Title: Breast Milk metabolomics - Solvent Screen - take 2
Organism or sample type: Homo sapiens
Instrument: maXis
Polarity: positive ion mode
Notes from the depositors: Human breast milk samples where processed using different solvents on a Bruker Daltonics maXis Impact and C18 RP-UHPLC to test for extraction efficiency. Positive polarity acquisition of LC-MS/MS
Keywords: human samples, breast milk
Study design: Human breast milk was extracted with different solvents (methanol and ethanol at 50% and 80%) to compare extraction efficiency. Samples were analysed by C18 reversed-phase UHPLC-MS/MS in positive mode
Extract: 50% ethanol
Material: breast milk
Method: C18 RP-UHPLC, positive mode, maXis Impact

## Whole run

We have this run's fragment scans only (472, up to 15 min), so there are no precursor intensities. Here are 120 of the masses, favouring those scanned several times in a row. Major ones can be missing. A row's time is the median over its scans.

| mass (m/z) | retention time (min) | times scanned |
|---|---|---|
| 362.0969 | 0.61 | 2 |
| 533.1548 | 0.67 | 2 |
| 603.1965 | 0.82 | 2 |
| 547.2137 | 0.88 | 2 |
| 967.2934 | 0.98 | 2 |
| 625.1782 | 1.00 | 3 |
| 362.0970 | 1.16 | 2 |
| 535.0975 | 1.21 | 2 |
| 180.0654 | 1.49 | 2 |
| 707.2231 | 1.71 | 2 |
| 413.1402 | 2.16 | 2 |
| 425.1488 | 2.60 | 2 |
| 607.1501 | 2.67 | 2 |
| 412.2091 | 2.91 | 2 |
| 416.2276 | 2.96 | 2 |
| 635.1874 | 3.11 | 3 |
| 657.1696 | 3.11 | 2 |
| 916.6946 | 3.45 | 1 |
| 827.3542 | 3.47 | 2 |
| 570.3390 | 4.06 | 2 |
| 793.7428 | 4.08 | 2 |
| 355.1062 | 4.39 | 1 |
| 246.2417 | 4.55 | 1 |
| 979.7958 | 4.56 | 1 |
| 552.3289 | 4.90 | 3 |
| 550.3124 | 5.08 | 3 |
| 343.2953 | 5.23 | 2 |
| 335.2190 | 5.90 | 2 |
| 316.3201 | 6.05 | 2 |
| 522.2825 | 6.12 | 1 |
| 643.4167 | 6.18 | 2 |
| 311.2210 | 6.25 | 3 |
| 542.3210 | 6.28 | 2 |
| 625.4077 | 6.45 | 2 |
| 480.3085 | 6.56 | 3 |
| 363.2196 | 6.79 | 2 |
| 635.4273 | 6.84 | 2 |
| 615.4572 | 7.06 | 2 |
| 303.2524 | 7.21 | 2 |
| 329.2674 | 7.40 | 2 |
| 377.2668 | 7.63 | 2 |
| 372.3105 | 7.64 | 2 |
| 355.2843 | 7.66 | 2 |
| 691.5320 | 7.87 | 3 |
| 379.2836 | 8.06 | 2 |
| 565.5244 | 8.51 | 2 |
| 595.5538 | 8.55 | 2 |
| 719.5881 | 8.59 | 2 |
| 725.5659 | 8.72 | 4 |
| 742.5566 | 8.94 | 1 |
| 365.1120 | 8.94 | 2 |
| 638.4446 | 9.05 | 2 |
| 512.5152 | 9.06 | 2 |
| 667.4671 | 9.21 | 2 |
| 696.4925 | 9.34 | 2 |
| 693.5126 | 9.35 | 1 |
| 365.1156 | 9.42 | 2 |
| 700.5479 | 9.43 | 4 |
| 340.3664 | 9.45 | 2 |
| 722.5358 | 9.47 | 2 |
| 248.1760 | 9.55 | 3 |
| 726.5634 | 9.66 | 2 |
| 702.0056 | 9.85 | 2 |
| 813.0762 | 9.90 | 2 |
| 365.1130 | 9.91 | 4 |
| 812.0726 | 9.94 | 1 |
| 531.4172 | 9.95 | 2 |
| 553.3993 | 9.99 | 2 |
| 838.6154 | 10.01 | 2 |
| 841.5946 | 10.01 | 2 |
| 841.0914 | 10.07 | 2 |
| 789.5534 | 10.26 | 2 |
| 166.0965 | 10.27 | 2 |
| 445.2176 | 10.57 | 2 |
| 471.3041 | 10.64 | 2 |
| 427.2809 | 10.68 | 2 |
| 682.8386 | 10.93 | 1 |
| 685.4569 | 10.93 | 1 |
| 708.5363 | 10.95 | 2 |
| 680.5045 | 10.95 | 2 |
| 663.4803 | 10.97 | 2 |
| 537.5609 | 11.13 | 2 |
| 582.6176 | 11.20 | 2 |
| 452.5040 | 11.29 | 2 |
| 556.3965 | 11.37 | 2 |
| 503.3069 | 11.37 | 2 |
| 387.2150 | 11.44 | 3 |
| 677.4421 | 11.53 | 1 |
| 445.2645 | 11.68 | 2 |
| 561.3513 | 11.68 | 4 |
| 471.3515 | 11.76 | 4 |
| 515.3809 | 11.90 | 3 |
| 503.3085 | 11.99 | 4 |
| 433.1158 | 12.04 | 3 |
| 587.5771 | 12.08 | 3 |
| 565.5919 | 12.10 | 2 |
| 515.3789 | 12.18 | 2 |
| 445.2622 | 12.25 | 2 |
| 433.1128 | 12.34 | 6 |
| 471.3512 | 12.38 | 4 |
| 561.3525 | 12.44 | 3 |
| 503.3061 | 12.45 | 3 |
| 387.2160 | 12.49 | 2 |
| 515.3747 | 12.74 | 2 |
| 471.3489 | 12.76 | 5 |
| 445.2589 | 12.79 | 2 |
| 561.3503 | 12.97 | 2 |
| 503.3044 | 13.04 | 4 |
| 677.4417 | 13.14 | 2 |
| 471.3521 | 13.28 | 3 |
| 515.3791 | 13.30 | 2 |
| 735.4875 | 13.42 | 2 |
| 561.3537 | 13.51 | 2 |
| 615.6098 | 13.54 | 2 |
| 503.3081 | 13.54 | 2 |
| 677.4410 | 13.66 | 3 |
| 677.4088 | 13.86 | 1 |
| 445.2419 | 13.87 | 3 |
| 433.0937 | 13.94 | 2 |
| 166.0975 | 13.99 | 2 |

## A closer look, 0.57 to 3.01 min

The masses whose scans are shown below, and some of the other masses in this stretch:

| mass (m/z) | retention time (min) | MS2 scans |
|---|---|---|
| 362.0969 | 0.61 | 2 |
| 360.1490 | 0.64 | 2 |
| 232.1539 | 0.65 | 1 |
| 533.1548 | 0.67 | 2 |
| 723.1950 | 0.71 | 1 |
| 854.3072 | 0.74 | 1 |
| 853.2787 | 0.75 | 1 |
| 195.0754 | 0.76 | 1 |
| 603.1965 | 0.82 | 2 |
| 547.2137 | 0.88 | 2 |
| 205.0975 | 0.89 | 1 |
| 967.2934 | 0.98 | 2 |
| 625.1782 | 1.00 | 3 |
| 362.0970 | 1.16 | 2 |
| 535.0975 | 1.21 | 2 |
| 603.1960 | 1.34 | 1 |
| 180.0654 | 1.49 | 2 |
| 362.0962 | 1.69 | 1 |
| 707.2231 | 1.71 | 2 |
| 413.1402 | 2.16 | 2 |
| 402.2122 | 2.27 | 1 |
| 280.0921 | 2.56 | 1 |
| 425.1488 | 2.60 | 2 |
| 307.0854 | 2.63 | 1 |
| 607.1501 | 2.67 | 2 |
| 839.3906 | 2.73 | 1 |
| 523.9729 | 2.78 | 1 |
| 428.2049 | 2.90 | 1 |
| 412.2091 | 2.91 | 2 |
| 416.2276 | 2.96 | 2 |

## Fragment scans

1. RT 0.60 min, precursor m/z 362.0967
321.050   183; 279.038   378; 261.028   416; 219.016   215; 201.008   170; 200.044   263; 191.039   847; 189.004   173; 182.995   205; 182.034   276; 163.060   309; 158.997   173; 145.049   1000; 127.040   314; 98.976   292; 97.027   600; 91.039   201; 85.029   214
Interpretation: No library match. Formula: undetermined. Neutral losses: C6H10O5 to 200.044, C6H12O6 to 182.034.

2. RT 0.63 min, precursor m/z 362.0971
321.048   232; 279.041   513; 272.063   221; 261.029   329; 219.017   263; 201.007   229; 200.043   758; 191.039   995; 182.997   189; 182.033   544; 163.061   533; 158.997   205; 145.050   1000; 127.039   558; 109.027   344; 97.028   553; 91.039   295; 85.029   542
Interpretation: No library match. Formula candidates: C12H22NNaO8P+, score 0.09. Neutral losses: C6H10O5 to 200.043, C6H12O6 to 182.033. Fragments with one fitting formula: 85.029 C4H5O2+.

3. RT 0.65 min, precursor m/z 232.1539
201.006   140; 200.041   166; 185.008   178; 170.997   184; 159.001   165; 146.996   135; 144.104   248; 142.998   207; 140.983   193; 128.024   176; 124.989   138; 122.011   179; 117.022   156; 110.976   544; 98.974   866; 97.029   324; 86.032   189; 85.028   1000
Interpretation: Ion formula probably C11H22NO4+. This scan alone may not settle the call. Some main peaks are unassigned, so the spectrum may be mixed.

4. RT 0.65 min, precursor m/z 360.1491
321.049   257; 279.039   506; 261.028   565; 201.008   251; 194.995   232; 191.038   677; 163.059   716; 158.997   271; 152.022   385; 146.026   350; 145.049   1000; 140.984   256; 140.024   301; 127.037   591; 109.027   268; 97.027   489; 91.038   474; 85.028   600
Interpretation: Ion formula probably C12H26NO11+. Some main peaks are unassigned, so the spectrum may be mixed.

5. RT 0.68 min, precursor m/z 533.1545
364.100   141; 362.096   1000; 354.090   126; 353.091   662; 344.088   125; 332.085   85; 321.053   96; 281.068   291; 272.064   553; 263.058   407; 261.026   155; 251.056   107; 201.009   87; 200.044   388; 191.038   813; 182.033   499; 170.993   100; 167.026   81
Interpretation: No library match. Formula: undetermined. Neutral losses: C6H12O6 to 353.091.

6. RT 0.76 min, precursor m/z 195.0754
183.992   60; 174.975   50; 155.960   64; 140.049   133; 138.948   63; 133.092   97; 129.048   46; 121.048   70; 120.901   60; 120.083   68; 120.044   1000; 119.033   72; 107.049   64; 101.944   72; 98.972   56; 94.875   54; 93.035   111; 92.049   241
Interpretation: [M+H]+ of C9H10N2O3; a weak lead is 4-Aminohippuric acid, Nc1ccc(C(=O)NCC(=O)O)cc1 or something close to it. Class: Benzene and substituted derivatives.
Structure candidates for C9H10N2O3 [M+H]+, most likely first: 45% 4-Aminohippuric acid, Nc1ccc(C(=O)NCC(=O)O)cc1; 55% none of these
Assigned peaks: 120.044 C7H6NO+ loss of C2H5NO2; 107.049 C7H7O+ loss of C2H4N2O2; 93.035 C6H5O+; 92.049 C6H6N+

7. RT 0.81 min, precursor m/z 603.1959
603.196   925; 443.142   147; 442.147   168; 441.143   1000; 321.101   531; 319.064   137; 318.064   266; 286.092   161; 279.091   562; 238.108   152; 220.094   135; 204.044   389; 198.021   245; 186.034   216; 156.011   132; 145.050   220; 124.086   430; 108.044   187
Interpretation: [M+H]+ of C24H34N4O12S; a weak lead is Cc1cc(C)nc(NS(=O)(=O)c2ccc(NC3OC(CO)C(OC4OC(CO)C(O)C(O)C4O)C(O)C3O)cc2)n1 or something close to it. Class: Benzene and substituted derivatives.
Assigned peaks: 603.196 C24H35N4O12S+ (precursor); 279.091 C12H15N4O2S+; 238.108 C12H16NO4+; 220.094 C7H14N3O5+; 198.021 C8H8NO3S+; 156.011 C6H6NO2S+; 124.086 C6H10N3+; 108.044 C6H6NO+

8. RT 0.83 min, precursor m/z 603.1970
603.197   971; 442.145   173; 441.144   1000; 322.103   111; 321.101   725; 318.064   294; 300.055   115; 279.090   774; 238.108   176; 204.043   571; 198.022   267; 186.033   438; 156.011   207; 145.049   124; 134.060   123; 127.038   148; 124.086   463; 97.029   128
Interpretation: [M+H]+ of C24H34N4O12S; a weak lead is Cc1cc(C)nc(NS(=O)(=O)c2ccc(NC3OC(CO)C(OC4OC(CO)C(O)C(O)C4O)C(O)C3O)cc2)n1 or something close to it.
Assigned peaks: 603.197 C24H35N4O12S+ (precursor); 441.144 C18H25N4O7S+; 238.108 C12H16NO4+; 198.022 C8H8NO3S+; 156.011 C6H6NO2S+; 134.060 C8H8NO+; 127.038 C6H7O3+; 124.086 C6H10N3+; 97.029 C5H5O2+

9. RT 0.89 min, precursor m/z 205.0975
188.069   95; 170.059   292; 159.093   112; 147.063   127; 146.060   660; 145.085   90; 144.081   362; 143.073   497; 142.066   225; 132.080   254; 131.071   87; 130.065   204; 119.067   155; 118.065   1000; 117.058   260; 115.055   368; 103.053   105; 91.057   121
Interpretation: Putatively Tryptophan (C11H12N2O2, [M+H]+): NC(Cc1c[nH]c2ccccc12)C(=O)O.
Assigned peaks: 188.069 C11H10NO2+ loss of NH3; 170.059 C11H8NO+ loss of H2O + NH3; 159.093 C10H11N2+ tryptophan immonium; 146.060 C9H8NO+ loss of C2H5NO; 144.081 C10H10N+ loss of CH3NO2; 142.066 C10H8N+ loss of CH5NO2; 132.080 C9H10N+ loss of C2H3NO2; 130.065 C9H8N+ indolylmethyl (quinolinium); 118.065 C8H8N+ loss of C3H5NO2; 115.055 C9H7+ loss of C2H6N2O2

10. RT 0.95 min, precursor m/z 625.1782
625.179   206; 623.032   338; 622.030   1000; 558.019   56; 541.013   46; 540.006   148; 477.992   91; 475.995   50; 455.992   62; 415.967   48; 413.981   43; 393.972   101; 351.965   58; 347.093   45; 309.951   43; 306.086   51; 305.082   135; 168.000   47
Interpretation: The ion is C28H33O16+. Some main peaks are unassigned, so the spectrum may be mixed.

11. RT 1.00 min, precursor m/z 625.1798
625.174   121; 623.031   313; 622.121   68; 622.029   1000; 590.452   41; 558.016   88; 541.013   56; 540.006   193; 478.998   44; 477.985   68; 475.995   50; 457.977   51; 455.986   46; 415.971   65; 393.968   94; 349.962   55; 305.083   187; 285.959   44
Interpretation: The ion is C28H33O16+. Some main peaks are unassigned, so the spectrum may be mixed.

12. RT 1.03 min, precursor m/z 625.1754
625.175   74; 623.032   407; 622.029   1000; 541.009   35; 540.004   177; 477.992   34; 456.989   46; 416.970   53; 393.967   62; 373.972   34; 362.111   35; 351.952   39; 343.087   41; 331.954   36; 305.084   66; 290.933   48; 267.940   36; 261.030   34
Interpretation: The ion is C28H33O16+. Some main peaks are unassigned, so the spectrum may be mixed.

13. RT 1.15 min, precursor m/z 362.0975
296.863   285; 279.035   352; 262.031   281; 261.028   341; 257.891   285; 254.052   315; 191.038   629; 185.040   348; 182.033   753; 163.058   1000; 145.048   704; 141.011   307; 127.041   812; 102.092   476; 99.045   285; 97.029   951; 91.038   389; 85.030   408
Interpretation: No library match. Formula: undetermined. Neutral losses: C6H12O6 to 182.033. Fragments with one fitting formula: 91.038 C3H7O3+.

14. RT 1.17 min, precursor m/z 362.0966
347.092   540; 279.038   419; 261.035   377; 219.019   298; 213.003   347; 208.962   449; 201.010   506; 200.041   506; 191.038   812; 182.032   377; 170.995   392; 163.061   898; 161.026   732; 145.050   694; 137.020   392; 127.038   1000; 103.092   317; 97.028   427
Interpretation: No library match. Formula: undetermined. Neutral losses: C6H10O5 to 200.041, C6H12O6 to 182.032.

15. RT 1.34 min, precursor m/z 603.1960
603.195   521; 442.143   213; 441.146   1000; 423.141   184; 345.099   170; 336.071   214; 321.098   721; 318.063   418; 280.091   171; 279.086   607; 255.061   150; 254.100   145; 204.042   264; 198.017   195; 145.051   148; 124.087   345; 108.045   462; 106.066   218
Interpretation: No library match. Formula: undetermined. Neutral losses: C6H10O5 to 441.146, C12H20O10 to 279.086.

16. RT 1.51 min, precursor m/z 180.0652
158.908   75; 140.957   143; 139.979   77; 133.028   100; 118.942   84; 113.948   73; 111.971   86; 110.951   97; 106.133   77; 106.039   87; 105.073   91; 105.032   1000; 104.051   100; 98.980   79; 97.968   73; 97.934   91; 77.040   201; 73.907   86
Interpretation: The ion is C9H10NO3+.
Assigned peaks: 133.028 C8H5O2+ loss of CH5NO; 105.032 C7H5O+ loss of C2H5NO2; 104.051 C7H6N+ loss of C2H4O3

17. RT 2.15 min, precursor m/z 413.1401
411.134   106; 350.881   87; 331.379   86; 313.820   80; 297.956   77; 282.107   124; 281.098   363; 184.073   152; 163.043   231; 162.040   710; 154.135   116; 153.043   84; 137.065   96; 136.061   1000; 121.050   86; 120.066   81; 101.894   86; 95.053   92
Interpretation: [M+H]+ of C15H20N6O8; best candidate, uncertain: N6-Threonylcarbamoyladenosine, CC(O)C(NC(=O)Nc1ncnc2c1ncn2C1OC(CO)C(O)C1O)C(=O)O.
Structure candidates for C15H20N6O8 [M+H]+, most likely first: 64% N6-Threonylcarbamoyladenosine, CC(O)C(NC(=O)Nc1ncnc2c1ncn2C1OC(CO)C(O)C1O)C(=O)O; 3% CC(O)C(NC(=O)Nc1ncnc2c1ncn2C1(CO)OCC(O)C1O)C(=O)O; 3% CC(O)C(NC(=O)Nc1ncnc2c1ncn2C1(O)COC(CO)C1O)C(=O)O; 30% none of these
Assigned peaks: 120.066 C4H10NO3+

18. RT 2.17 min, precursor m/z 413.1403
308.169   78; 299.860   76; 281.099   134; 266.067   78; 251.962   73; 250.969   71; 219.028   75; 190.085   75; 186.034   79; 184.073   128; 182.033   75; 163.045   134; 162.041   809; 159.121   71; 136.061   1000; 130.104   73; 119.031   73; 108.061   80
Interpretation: [M+H]+ of C15H20N6O8; best candidate, uncertain: N6-Threonylcarbamoyladenosine, CC(O)C(NC(=O)Nc1ncnc2c1ncn2C1OC(CO)C(O)C1O)C(=O)O. Class: Purine nucleosides.
Structure candidates for C15H20N6O8 [M+H]+, most likely first: 53% N6-Threonylcarbamoyladenosine, CC(O)C(NC(=O)Nc1ncnc2c1ncn2C1OC(CO)C(O)C1O)C(=O)O; 5% CC(O)C(NC(=O)Nc1ncnc2c1ncn2C1(CO)OCC(O)C1O)C(=O)O; 4% CC(O)C(NC(=O)Nc1ncnc2c1ncn2C1(O)COC(CO)C1O)C(=O)O; 38% none of these
Assigned peaks: 281.099 C10H13N6O4+

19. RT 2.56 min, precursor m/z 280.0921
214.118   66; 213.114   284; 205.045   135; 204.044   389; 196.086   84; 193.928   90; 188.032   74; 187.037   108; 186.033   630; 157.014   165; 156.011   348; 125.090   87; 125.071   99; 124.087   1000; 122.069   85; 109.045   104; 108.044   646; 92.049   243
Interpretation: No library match. Formula candidates: C8H20NNaO6P+, score 0.15.

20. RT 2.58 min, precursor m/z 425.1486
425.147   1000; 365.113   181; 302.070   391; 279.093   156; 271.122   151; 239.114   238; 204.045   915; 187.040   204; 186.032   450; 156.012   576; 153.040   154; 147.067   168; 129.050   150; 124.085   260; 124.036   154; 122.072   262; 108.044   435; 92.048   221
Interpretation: Ion formula probably C18H25N4O6S+. This scan alone may not settle the call.
Structure candidates for C18H24N4O6S [M+H]+, most likely first: 10% Cc1cc(C)nc(NS(=O)(=O)c2ccc(NC3OC(C)C(O)C(O)C3O)cc2)n1 (in silico); 90% none of these
Assigned peaks: 425.147 C18H25N4O6S+ (precursor); 365.113 C17H21N2O5S+ loss of CH4N2O; 302.070 C12H16NO6S+; 239.114 C10H15N4O3+; 156.012 C6H6NO2S+; 124.085 C6H10N3+; 108.044 C6H6NO+; 92.048 C6H6N+

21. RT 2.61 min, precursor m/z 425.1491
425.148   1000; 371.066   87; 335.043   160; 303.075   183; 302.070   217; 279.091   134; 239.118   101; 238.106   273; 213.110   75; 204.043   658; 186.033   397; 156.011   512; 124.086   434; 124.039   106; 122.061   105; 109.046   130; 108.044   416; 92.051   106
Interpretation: Ion formula probably C18H25N4O6S+.
Structure candidates for C18H24N4O6S [M+H]+, most likely first: 15% Cc1cc(C)nc(NS(=O)(=O)c2ccc(NC3OC(C)C(O)C(O)C3O)cc2)n1 (in silico); 85% none of these
Assigned peaks: 425.148 C18H25N4O6S+ (precursor); 302.070 C12H16NO6S+; 279.091 C12H15N4O2S+; 156.011 C6H6NO2S+; 124.086 C6H10N3+; 124.039 C6H6NO2+; 122.061 C7H8NO+; 108.044 C6H6NO+

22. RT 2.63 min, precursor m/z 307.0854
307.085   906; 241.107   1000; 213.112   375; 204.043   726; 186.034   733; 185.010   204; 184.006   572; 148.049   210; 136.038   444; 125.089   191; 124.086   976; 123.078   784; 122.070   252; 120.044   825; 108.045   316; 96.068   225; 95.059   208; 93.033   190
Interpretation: [M+H]+ of C13H14N4O3S, probably Cc1cc(C)nc(NS(=O)(=O)c2ccc(NC=O)cc2)n1.
Structure candidates for C13H14N4O3S [M+H]+, most likely first: 70% Cc1cc(C)nc(NS(=O)(=O)c2ccc(NC=O)cc2)n1; 30% none of these
Assigned peaks: 307.085 C13H15N4O3S+ (precursor); 241.107 C13H13N4O+ loss of H2O2S; 213.112 C12H13N4+ loss of CH2O3S; 204.043 C6H10N3O3S+; 186.034 C6H8N3O2S+; 184.006 C7H6NO3S+; 148.049 C7H6N3O+; 124.086 C6H10N3+; 122.070 C6H8N3+; 120.044 C7H6NO+; 108.045 C6H6NO+; 95.059 C5H7N2+; 93.033 C6H5O+

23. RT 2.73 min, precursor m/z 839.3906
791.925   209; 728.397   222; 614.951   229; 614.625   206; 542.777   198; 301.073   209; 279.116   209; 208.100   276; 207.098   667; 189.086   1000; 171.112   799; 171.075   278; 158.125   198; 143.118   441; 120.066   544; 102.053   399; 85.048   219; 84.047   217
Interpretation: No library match. Formula: undetermined. Fragments with one fitting formula: 102.053 C4H8NO2+.

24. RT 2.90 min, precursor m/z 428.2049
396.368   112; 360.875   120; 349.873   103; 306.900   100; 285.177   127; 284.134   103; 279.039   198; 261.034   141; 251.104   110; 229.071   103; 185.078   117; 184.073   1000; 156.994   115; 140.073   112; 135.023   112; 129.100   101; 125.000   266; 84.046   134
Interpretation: A weak lead: LPC 9:1;O2, C17H34NO9P, [M+H]+. This scan alone may not settle the call.
Assigned peaks: 261.034 C6H14O9P+; 251.104 C10H20O5P+; 229.071 C10H13O6+; 184.073 C5H15NO4P+; 125.000 C2H6O4P+

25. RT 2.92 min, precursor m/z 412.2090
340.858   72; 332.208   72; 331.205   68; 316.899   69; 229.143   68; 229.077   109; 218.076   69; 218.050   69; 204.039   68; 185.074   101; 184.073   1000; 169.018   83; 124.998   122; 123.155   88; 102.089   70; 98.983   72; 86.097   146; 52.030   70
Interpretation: Ion formula probably C17H35NO8P+.
Structure candidates for C17H34NO8P [M+H]+, most likely first: 11% CCCCCC(=O)OC(COC(=O)CC)COP(=O)([O-])OCC[N+](C)(C)C; 6% CCCCC(=O)OC(COC(=O)CCC)COP(=O)([O-])OCC[N+](C)(C)C (in silico); 3% CCCCCC(=O)OCC(COP(=O)([O-])OCC[N+](C)(C)C)OC(=O)CC; 80% none of these
Assigned peaks: 229.143 C12H21O4+; 218.076 C5H17NO6P+; 184.073 C5H15NO4P+; 124.998 C2H6O4P+; 98.983 H4O4P+; 86.097 C5H12N+

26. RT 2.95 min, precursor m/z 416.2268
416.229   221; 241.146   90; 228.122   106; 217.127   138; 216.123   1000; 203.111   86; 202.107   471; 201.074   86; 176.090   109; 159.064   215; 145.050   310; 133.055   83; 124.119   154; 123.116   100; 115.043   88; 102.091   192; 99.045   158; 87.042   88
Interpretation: Ion C20H34NO8+, likely [M+H]+ of C20H33NO8; structure open. This scan alone may not settle the call.
Structure candidates for C20H33NO8 [M+H]+, most likely first: 16% COC(=O)CCC(=O)OCCN1C(C)(C)CC(OC(=O)CCC(=O)O)CC1(C)C (in silico); 84% none of these
Assigned peaks: 416.229 C20H34NO8+ (precursor); 228.122 C11H18NO4+; 216.123 C10H18NO4+; 202.107 C9H16NO4+; 201.074 C9H13O5+; 176.090 C7H14NO4+; 159.064 C7H11O4+; 145.050 C6H9O4+; 123.116 C9H15+; 102.091 C5H12NO+; 99.045 C5H7O2+; 87.042 C4H7O2+

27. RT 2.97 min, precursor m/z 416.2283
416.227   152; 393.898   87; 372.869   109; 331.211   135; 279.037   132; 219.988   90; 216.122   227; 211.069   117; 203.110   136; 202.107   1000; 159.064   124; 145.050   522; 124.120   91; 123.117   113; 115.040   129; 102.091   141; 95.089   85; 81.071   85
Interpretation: Ion C20H34NO8+, likely [M+H]+ of C20H33NO8; structure open. This scan alone may not settle the call.
Structure candidates for C20H33NO8 [M+H]+, most likely first: 16% COC(=O)CCC(=O)OCCN1C(C)(C)CC(OC(=O)CCC(=O)O)CC1(C)C (in silico); 84% none of these
Assigned peaks: 416.227 C20H34NO8+ (precursor); 331.211 C17H31O6+ loss of C3H3NO2; 216.122 C10H18NO4+; 202.107 C9H16NO4+; 159.064 C7H11O4+; 145.050 C6H9O4+; 123.117 C9H15+; 115.040 C5H7O3+; 102.091 C5H12NO+; 81.071 C6H9+

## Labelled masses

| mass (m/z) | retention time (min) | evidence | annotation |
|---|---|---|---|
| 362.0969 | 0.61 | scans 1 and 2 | unknown |
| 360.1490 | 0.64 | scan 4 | tentatively C12H26NO11+ (the spectrum may be mixed) |
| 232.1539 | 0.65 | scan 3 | tentatively C11H22NO4+ (the spectrum may be mixed) |
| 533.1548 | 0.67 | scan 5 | unknown |
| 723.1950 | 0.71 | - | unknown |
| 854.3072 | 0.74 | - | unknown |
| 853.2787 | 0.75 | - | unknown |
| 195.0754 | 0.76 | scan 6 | tentatively 4-Aminohippuric acid or an isomer, C9H10N2O3 [M+H]+ |
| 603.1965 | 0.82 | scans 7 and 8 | tentatively Cc1cc(C)nc(NS(=O)(=O)c2ccc(NC3OC(CO)C(OC4OC(CO)C(O)C(O)C4O)C(O)C3O)cc2)n1 or an isomer, C24H34N4O12S [M+H]+ |
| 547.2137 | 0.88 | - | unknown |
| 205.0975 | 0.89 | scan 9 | putatively Tryptophan, C11H12N2O2 [M+H]+ |
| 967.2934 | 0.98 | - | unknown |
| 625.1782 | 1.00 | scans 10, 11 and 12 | probably C28H33O16+ (the spectrum may be mixed) |
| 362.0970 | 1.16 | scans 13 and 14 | unknown |
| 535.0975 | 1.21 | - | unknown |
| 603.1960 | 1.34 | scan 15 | unknown |
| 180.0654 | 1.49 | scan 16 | C9H10NO3+ |
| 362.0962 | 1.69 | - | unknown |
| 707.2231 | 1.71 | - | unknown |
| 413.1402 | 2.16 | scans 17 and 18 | tentatively N6-Threonylcarbamoyladenosine, C15H20N6O8 [M+H]+ |
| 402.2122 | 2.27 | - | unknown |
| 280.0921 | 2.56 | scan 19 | unknown |
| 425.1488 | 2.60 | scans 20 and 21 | tentatively C18H25N4O6S+ |
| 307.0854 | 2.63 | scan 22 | likely Cc1cc(C)nc(NS(=O)(=O)c2ccc(NC=O)cc2)n1, C13H14N4O3S [M+H]+ |
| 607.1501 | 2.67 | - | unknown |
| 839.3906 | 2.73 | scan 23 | unknown |
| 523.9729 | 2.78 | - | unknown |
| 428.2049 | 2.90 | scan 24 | tentatively LPC 9:1;O2, C17H34NO9P [M+H]+ |
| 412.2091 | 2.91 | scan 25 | tentatively C17H35NO8P+ |
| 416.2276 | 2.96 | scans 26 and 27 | probably C20H33NO8 [M+H]+ |